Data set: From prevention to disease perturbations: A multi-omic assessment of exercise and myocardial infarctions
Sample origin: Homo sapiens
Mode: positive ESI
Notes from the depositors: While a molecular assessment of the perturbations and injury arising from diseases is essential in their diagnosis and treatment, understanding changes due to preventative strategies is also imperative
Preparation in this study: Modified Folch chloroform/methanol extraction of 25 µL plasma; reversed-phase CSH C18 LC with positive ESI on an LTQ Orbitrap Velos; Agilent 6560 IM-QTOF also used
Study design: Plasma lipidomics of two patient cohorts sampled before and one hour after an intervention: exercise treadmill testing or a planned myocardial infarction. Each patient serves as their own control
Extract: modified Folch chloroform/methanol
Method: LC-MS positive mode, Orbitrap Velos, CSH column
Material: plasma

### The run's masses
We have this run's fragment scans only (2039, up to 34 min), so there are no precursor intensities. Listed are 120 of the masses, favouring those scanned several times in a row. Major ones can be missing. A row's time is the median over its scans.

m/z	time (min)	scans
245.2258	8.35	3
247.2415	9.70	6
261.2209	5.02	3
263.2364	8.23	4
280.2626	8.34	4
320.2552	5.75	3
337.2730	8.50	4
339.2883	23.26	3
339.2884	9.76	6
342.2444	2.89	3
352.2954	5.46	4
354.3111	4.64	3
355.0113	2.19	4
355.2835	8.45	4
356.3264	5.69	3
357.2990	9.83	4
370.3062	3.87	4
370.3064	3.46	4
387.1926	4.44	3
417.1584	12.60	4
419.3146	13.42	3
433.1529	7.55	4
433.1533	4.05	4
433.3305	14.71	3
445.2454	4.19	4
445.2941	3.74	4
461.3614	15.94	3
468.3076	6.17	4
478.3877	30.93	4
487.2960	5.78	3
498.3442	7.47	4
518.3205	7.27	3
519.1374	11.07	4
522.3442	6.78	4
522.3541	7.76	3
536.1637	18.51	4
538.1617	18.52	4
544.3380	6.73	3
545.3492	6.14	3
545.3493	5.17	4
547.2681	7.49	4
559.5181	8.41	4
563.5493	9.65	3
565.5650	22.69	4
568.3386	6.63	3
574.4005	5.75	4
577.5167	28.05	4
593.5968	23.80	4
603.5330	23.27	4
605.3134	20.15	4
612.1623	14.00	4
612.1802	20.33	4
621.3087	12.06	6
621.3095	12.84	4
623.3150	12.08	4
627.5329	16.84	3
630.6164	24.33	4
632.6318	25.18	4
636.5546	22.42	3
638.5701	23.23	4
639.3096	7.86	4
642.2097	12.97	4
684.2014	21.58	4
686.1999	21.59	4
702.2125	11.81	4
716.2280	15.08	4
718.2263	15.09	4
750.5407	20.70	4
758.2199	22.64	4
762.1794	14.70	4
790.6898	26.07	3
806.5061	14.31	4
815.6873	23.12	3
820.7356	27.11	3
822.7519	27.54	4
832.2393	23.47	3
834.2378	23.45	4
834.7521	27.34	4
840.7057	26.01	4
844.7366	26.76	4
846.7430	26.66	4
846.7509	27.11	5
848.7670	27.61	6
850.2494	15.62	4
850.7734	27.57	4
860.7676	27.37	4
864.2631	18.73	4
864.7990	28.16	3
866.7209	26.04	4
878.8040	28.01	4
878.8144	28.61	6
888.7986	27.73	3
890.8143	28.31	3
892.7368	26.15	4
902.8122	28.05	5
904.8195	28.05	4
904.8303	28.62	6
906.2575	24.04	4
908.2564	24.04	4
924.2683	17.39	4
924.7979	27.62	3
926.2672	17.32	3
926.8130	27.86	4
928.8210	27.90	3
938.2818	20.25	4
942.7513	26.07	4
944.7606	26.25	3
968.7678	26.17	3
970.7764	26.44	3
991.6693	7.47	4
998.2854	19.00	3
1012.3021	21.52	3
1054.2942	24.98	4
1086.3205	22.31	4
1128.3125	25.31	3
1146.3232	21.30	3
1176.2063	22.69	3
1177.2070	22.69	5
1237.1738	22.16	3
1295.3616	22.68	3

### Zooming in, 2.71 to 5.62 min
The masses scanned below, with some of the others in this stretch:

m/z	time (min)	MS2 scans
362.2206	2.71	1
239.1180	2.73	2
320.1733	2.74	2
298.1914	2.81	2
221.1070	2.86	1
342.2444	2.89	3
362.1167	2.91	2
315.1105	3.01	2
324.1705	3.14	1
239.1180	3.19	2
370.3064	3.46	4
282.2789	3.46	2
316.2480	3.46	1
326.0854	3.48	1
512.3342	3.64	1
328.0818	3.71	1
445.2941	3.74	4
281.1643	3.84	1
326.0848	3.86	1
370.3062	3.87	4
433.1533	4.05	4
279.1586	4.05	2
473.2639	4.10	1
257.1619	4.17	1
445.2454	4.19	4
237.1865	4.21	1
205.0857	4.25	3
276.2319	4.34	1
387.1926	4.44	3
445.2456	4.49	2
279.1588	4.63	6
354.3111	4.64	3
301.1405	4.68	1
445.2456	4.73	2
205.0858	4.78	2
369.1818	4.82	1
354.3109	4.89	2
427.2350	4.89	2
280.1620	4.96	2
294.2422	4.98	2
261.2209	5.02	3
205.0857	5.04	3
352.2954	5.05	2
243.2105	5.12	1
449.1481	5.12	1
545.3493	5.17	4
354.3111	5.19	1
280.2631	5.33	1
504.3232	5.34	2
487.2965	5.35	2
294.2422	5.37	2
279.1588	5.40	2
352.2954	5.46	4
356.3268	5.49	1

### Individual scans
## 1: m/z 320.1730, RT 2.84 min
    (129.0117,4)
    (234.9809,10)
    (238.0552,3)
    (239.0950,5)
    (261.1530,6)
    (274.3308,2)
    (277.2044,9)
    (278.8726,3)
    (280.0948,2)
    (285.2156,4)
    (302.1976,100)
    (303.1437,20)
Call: Ion formula probably C18H23N3NaO+. Another ion of the same compound would help confirm this. Some main peaks are unassigned, so the spectrum may be mixed.

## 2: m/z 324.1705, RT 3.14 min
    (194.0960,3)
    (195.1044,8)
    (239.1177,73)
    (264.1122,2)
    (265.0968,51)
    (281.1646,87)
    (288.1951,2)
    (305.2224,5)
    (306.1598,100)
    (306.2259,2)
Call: Losses from the precursor: H2O to 306.1598, HNCO to 281.1646, C3H9N to 265.0968. Ranked ion formulas (unconfirmed): C19H22N3O2+, score 0.85. If right, neutral C19H21N3O2, [M+H]+. Assuming C19H22N3O2+: assigned product ions: 306.1598 C19H20N3O+, 281.1646 C18H21N2O+, 265.0968 C16H13N2O2+, 239.1177 C15H15N2O+.

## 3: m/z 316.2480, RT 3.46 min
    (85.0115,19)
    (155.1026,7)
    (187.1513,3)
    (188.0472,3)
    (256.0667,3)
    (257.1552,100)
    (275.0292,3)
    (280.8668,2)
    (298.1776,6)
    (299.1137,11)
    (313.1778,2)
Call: Ion formula probably C17H34NO4+. A better scan would help confirm this. Some main peaks are unassigned, so the spectrum may be mixed.

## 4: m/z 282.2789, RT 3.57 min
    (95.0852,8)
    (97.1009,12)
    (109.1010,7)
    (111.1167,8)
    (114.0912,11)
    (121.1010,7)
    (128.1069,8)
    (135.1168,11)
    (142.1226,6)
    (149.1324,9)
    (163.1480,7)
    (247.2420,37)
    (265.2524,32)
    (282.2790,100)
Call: A weak lead: FA 18:1 amide, C18H35NO, [M+H]+.
Fragment ions: 95.0852: C7H11+ | 97.1009: C7H13+ | 109.1010: C8H13+ | 111.1167: C8H15+ | 114.0912: C6H12NO+ | 121.1010: C9H13+ | 128.1069: C7H14NO+ | 135.1168: C10H15+ | 142.1226: C8H16NO+ | 149.1324: C11H17+ | 247.2420: C18H31+ loss of H2O + NH3 | 265.2524: C18H33O+ loss of NH3 | 282.2790: C18H36NO+ (precursor)

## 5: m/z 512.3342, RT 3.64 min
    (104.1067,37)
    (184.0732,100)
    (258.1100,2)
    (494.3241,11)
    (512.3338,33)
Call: A weak lead: LPC 16:0;O, C24H50NO8P, [M+H]+.
Fragment ions: 104.1067: C5H14NO+ | 184.0732: C5H15NO4P+ | 494.3241: C24H49NO7P+ loss of H2O | 512.3338: C24H51NO8P+ (precursor)

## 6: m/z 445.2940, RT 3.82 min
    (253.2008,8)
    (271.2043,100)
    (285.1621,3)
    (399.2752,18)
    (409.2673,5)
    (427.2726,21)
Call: The ion is C27H41O5+. A better scan would help confirm this.

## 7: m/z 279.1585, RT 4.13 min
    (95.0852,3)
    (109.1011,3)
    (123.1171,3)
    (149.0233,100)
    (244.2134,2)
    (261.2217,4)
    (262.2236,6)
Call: Ion C16H23O4+, likely [M+H]+ of C16H22O4; structure open. Class: Benzene and substituted derivatives.
Fragment ions: 149.0233: C8H5O3+

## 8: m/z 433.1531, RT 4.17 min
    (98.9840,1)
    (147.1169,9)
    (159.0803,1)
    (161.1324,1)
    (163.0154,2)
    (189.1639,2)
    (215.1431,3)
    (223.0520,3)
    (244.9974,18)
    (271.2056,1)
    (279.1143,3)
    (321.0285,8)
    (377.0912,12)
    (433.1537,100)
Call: Losses from the precursor: C4H8 to 377.0912. Low-mass fragments fit 161.1324 C12H17+, 147.1169 C11H15+. Ranked ion formulas (unconfirmed): C19H31O7P2+, score 0.39; C24H27NaO4P+, score 0.10.

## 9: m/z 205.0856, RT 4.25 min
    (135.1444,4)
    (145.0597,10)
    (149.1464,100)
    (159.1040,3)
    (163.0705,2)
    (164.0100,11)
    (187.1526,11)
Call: Ion formula probably C12H13O3+. A better scan would help confirm this. Some main peaks are unassigned, so the spectrum may be mixed.

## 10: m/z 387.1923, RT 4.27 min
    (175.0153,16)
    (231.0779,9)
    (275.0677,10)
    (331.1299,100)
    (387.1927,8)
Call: Losses from the precursor: C4H8 to 331.1299. Ranked ion formulas (unconfirmed): C19H32O6P+, score 0.56; C24H28NaO3+, score 0.08. Assuming C19H32O6P+: peaks explained: 331.1299 C15H24O6P+, 275.0677 C11H16O6P+, 231.0779 C10H16O4P+, 175.0153 C6H8O4P+.

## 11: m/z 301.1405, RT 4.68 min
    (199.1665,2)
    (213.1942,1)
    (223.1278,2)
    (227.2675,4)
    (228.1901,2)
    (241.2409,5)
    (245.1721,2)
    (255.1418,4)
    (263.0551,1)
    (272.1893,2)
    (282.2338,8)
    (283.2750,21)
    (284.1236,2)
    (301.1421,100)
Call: The ion is C16H22NaO4+. Another ion of the same compound would help confirm this.

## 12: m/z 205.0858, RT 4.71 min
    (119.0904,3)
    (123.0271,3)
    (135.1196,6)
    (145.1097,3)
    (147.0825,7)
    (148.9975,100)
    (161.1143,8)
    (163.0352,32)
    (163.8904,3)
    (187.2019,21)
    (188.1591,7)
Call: Ion formula probably C12H13O3+. A better scan would help confirm this. Some main peaks are unassigned, so the spectrum may be mixed.

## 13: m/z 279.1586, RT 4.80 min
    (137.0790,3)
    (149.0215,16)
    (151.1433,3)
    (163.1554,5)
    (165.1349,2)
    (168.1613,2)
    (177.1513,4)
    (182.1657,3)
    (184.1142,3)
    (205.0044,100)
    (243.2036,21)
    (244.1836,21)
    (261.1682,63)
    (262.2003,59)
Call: The ion is C16H23O4+. A better scan would help confirm this. Some main peaks are unassigned, so the spectrum may be mixed.

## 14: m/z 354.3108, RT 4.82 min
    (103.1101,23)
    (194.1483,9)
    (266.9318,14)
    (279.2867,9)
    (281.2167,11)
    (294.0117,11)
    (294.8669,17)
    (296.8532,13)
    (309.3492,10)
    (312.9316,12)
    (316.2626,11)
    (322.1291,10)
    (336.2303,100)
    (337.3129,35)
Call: Ion formula probably C20H40N3O2+. A better scan would help confirm this. Some main peaks are unassigned, so the spectrum may be mixed.

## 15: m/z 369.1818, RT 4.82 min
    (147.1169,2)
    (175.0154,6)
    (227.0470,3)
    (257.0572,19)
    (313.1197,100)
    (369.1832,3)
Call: Losses from the precursor: C4H8 to 313.1197. Ranked ion formulas (unconfirmed): C19H30O5P+, score 0.70; C24H26NaO2+, score 0.11. If right, neutral C19H29O5P, [M+H]+. Assuming C19H30O5P+: fragment formulas: 313.1197 C15H22O5P+, 257.0572 C11H14O5P+, 175.0154 C6H8O4P+.

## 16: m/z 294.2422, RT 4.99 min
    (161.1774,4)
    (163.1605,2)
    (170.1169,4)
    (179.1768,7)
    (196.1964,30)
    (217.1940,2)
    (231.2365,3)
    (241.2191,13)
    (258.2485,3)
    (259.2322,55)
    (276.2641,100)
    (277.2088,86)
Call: The ion is C18H32NO2+. A better scan would help confirm this. Some main peaks are unassigned, so the spectrum may be mixed.

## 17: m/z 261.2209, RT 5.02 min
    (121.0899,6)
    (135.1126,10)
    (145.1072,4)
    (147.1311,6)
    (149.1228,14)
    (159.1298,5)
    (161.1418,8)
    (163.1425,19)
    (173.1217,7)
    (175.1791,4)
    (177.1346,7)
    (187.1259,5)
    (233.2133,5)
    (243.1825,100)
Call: Ion formula probably C18H29O+. A better scan would help confirm this. Some main peaks are unassigned, so the spectrum may be mixed.

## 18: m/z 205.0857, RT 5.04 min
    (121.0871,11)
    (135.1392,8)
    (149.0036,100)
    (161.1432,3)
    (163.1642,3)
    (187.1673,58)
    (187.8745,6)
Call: Ion formula probably C12H13O3+. A better scan would help confirm this. Some main peaks are unassigned, so the spectrum may be mixed.

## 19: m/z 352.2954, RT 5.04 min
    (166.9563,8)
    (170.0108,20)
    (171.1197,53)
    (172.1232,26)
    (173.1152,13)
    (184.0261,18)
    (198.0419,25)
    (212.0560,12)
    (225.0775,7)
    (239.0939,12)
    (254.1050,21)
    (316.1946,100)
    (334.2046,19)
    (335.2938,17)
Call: Ion formula probably C20H38N3O2+. A better scan would help confirm this.

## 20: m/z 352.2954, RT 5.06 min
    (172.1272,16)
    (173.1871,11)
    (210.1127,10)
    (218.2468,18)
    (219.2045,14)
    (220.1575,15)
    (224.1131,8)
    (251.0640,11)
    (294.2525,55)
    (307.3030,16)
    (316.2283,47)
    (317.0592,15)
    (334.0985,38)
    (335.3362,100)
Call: The ion is C20H38N3O2+. A better scan would help confirm this. Some main peaks are unassigned, so the spectrum may be mixed.

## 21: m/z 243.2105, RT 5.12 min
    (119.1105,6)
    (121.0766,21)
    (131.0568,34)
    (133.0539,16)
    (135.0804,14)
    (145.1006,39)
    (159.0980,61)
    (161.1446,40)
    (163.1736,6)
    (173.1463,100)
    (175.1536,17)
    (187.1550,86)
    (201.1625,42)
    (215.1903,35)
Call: Low-mass fragments fit 145.1006 C11H13+.

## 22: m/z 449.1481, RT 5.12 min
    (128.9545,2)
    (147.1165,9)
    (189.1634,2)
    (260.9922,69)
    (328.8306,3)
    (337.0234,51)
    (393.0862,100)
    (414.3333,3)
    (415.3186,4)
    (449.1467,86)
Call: Losses from the precursor: C4H8 to 393.0862. Low-mass fragments fit 147.1165 C11H15+. Ranked ion formulas (unconfirmed): C20H25N4O6S+, score 0.40.

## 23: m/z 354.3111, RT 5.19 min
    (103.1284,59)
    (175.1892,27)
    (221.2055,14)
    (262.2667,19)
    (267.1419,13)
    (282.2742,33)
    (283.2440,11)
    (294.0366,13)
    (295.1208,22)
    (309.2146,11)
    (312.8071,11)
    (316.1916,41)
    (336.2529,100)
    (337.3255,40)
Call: Reads as siloxane background ion. A better scan would help confirm this.

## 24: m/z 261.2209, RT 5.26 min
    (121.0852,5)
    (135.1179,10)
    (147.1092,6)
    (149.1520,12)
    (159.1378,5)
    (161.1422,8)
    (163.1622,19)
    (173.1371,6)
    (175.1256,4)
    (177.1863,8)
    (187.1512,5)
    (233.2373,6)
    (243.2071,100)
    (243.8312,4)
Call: Ion formula probably C18H29O+.

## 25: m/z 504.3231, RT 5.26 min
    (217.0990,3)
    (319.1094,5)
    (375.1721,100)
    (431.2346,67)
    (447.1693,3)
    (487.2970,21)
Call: Ion formula probably C29H47NO4P+.
Fragment ions: 319.1094: C17H20O4P+ | 375.1721: C21H28O4P+ | 431.2346: C25H36O4P+ loss of C4H11N | 487.2970: C29H44O4P+ loss of NH3
Structure candidates for C29H43O4P [M+NH4]+, most likely first: CC(C)(C)c1cc2c(c(C(C)(C)C)c1)OP(=O)(O)Oc1c(cc(C(C)(C)C)cc1C(C)(C)C)C2 47% | something else 53%

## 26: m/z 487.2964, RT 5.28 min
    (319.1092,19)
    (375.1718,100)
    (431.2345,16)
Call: Tentatively CC(C)(C)c1cc2c(c(C(C)(C)C)c1)OP(=O)(O)Oc1c(cc(C(C)(C)C)cc1C(C)(C)C)C2 (C29H43O4P, [M+H]+). Class: Organic phosphoric acids and derivatives.
Fragment ions: 319.1092: C17H20O4P+ | 375.1718: C21H28O4P+ | 431.2345: C25H36O4P+ loss of C4H8
Structure candidates for C29H43O4P [M+H]+, most likely first: CC(C)(C)c1cc2c(c(C(C)(C)C)c1)OP(=O)(O)Oc1c(cc(C(C)(C)C)cc1C(C)(C)C)C2 54% | CC(C)(C)c1ccc2c(C(C)(C)C)c1Cc1c(C(C)(C)C)ccc(c1C(C)(C)C)OP(=O)(O)O2 4% | COP1(=O)Oc2c(cc(C(C)(C)C)cc2C(C)(C)C)-c2cc(C(C)(C)C)cc(C(C)(C)C)c2O1 4% | CC(C)(C)c1cc2c(c(C(C)(C)C)c1)Cc1c(cc(C(C)(C)C)cc1C(C)(C)C)OP(=O)(O)O2 4% | something else 34%

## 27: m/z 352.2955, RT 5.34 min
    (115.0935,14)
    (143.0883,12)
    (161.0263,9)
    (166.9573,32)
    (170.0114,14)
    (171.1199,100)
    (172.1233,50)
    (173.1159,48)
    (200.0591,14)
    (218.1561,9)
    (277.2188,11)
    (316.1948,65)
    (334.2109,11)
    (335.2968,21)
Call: Ion formula probably C20H38N3O2+. A better scan would help confirm this.

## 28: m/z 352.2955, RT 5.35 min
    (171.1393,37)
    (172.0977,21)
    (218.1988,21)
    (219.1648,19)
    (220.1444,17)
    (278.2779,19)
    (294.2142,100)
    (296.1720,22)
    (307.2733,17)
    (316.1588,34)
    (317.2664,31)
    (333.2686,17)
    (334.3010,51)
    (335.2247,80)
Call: Ion formula probably C20H38N3O2+. A better scan would help confirm this. Some main peaks are unassigned, so the spectrum may be mixed.

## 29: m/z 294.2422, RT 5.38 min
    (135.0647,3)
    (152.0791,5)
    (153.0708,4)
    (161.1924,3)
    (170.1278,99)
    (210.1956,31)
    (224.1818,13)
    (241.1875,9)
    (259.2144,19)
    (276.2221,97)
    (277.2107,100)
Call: The ion is C18H32NO2+. A better scan would help confirm this. Some main peaks are unassigned, so the spectrum may be mixed.

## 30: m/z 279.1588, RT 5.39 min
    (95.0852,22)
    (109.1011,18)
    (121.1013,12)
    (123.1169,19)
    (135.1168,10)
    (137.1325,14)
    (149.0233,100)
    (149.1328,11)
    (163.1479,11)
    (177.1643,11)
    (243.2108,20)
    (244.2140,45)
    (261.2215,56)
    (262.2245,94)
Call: Ion C16H23O4+, likely [M+H]+ of C16H22O4; structure open. Class: Benzene and substituted derivatives.
Fragment ions: 95.0852: C7H11+ | 109.1011: C8H13+ | 121.1013: C9H13+ | 123.1169: C9H15+ | 135.1168: C10H15+ | 137.1325: C10H17+ | 149.0233: C8H5O3+ | 149.1328: C11H17+ | 163.1479: C12H19+ | 177.1643: C13H21+
Structure candidates for C16H22O4 [M+H]+, most likely first: Dibutyl phthalate, CCCCOC(=O)c1ccccc1C(=O)OCCCC 14% | Diisobutyl phthalate, CC(C)COC(=O)c1ccccc1C(=O)OCC(C)C 11% | MEHP, CCCCC(CC)COC(=O)c1ccccc1C(=O)O 4% | Octyl hydrogen phthalate, CCCCCCCCOC(=O)c1ccccc1C(=O)O 3% | something else 68%

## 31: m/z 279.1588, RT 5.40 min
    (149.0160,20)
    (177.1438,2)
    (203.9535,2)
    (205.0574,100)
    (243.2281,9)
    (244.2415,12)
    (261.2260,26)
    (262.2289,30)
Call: The ion is C16H23O4+. A better scan would help confirm this. Some main peaks are unassigned, so the spectrum may be mixed.

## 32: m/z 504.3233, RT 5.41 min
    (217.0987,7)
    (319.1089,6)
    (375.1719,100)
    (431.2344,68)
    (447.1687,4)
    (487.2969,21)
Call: Elutes with scan 26, and the two masses fit one molecule, C29H43O4P, as [M+H]+ there and [M+NH4]+ here. So this ion is probably C29H47NO4P+.
Fragment ions: 217.0987: C10H18O3P+ | 319.1089: C17H20O4P+ | 375.1719: C21H28O4P+ | 431.2344: C25H36O4P+ loss of C4H11N | 487.2969: C29H44O4P+ loss of NH3
Structure candidates for C29H43O4P [M+NH4]+, most likely first: CC(C)(C)c1cc2c(c(C(C)(C)C)c1)OP(=O)(O)Oc1c(cc(C(C)(C)C)cc1C(C)(C)C)C2 47% | something else 53%

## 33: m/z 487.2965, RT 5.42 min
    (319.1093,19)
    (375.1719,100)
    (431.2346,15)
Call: Tentatively CC(C)(C)c1cc2c(c(C(C)(C)C)c1)OP(=O)(O)Oc1c(cc(C(C)(C)C)cc1C(C)(C)C)C2 (C29H43O4P, [M+H]+). Class: Organic phosphoric acids and derivatives.
Fragment ions: 319.1093: C17H20O4P+ | 375.1719: C21H28O4P+ | 431.2346: C25H36O4P+ loss of C4H8
Structure candidates for C29H43O4P [M+H]+, most likely first: CC(C)(C)c1cc2c(c(C(C)(C)C)c1)OP(=O)(O)Oc1c(cc(C(C)(C)C)cc1C(C)(C)C)C2 54% | CC(C)(C)c1ccc2c(C(C)(C)C)c1Cc1c(C(C)(C)C)ccc(c1C(C)(C)C)OP(=O)(O)O2 4% | COP1(=O)Oc2c(cc(C(C)(C)C)cc2C(C)(C)C)-c2cc(C(C)(C)C)cc(C(C)(C)C)c2O1 4% | CC(C)(C)c1cc2c(c(C(C)(C)C)c1)Cc1c(cc(C(C)(C)C)cc1C(C)(C)C)OP(=O)(O)O2 4% | something else 34%

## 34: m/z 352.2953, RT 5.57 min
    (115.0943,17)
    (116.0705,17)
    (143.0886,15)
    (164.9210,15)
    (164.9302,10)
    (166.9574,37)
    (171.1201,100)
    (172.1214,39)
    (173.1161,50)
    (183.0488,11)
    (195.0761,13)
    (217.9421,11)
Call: Ion formula probably C20H38N3O2+. A better scan would help confirm this.

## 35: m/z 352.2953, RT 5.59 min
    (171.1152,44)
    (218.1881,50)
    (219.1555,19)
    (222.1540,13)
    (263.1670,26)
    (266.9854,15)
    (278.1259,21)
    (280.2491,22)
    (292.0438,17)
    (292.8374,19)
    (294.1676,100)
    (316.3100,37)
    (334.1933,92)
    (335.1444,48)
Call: Ion formula probably C20H38N3O2+. A better scan would help confirm this. Some main peaks are unassigned, so the spectrum may be mixed.

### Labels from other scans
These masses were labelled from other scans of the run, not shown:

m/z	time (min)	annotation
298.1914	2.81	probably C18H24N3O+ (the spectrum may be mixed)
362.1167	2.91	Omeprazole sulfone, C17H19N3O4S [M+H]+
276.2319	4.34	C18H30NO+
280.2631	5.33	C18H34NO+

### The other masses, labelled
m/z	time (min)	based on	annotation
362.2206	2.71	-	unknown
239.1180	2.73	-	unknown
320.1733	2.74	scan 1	tentatively C18H23N3NaO+ (the spectrum may be mixed)
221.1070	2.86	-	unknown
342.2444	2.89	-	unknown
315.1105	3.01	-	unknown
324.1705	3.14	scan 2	unknown
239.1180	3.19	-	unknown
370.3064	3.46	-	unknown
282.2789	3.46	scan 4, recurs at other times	tentatively FA 18:1 amide, C18H35NO [M+H]+, usually a lab contaminant (perhaps background, or a peak's tail)
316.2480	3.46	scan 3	tentatively C17H34NO4+ (the spectrum may be mixed)
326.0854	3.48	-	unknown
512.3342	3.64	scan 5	tentatively LPC 16:0;O, C24H50NO8P [M+H]+
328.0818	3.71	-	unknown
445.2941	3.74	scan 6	probably C27H41O5+
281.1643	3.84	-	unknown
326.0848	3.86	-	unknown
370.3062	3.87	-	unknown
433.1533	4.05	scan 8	unknown
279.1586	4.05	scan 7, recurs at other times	probably C16H22O4 [M+H]+ (perhaps background, or a peak's tail)
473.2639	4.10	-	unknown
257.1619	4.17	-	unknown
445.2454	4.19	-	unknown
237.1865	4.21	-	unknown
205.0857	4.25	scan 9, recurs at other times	tentatively C12H13O3+ (the spectrum may be mixed) (perhaps background, or a peak's tail)
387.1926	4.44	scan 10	unknown
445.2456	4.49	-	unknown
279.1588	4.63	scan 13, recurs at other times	probably C16H23O4+ (the spectrum may be mixed) (perhaps background, or a peak's tail)
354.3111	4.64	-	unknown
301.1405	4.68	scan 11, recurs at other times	probably C16H22NaO4+ (perhaps background, or a peak's tail)
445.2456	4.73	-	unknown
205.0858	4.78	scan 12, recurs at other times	tentatively C12H13O3+ (the spectrum may be mixed) (perhaps background, or a peak's tail)
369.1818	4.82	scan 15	unknown
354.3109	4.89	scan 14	tentatively C20H40N3O2+ (the spectrum may be mixed)
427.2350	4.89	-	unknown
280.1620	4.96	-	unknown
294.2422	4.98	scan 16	probably C18H32NO2+ (the spectrum may be mixed)
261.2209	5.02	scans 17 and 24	tentatively C18H29O+ (the spectrum may be mixed)
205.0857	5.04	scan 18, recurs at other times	tentatively C12H13O3+ (the spectrum may be mixed) (perhaps background, or a peak's tail)
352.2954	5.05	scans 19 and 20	tentatively C20H38N3O2+
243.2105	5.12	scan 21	unknown
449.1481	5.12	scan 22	unknown
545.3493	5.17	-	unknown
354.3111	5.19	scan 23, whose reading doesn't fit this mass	unknown
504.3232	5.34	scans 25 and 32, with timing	probably [M+NH4]+ of the molecule that gives 487.2965 (C29H43O4P), usually a lab contaminant
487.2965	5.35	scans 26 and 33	tentatively CC(C)(C)c1cc2c(c(C(C)(C)C)c1)OP(=O)(O)Oc1c(cc(C(C)(C)C)cc1C(C)(C)C)C2, C29H43O4P [M+H]+, usually a lab contaminant
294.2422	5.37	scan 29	probably C18H32NO2+ (the spectrum may be mixed)
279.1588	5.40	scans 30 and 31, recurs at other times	probably C16H22O4 [M+H]+ (perhaps background, or a peak's tail)
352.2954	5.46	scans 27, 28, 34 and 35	tentatively C20H38N3O2+
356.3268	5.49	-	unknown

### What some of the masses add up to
- At 5.35 min, 2 masses probably come from one molecule, tentatively CC(C)(C)c1cc2c(c(C(C)(C)C)c1)OP(=O)(O)Oc1c(cc(C(C)(C)C)cc1C(C)(C)C)C2 (C29H43O4P), usually a lab contaminant: 487.2965 [M+H]+ and 504.3232 [M+NH4]+.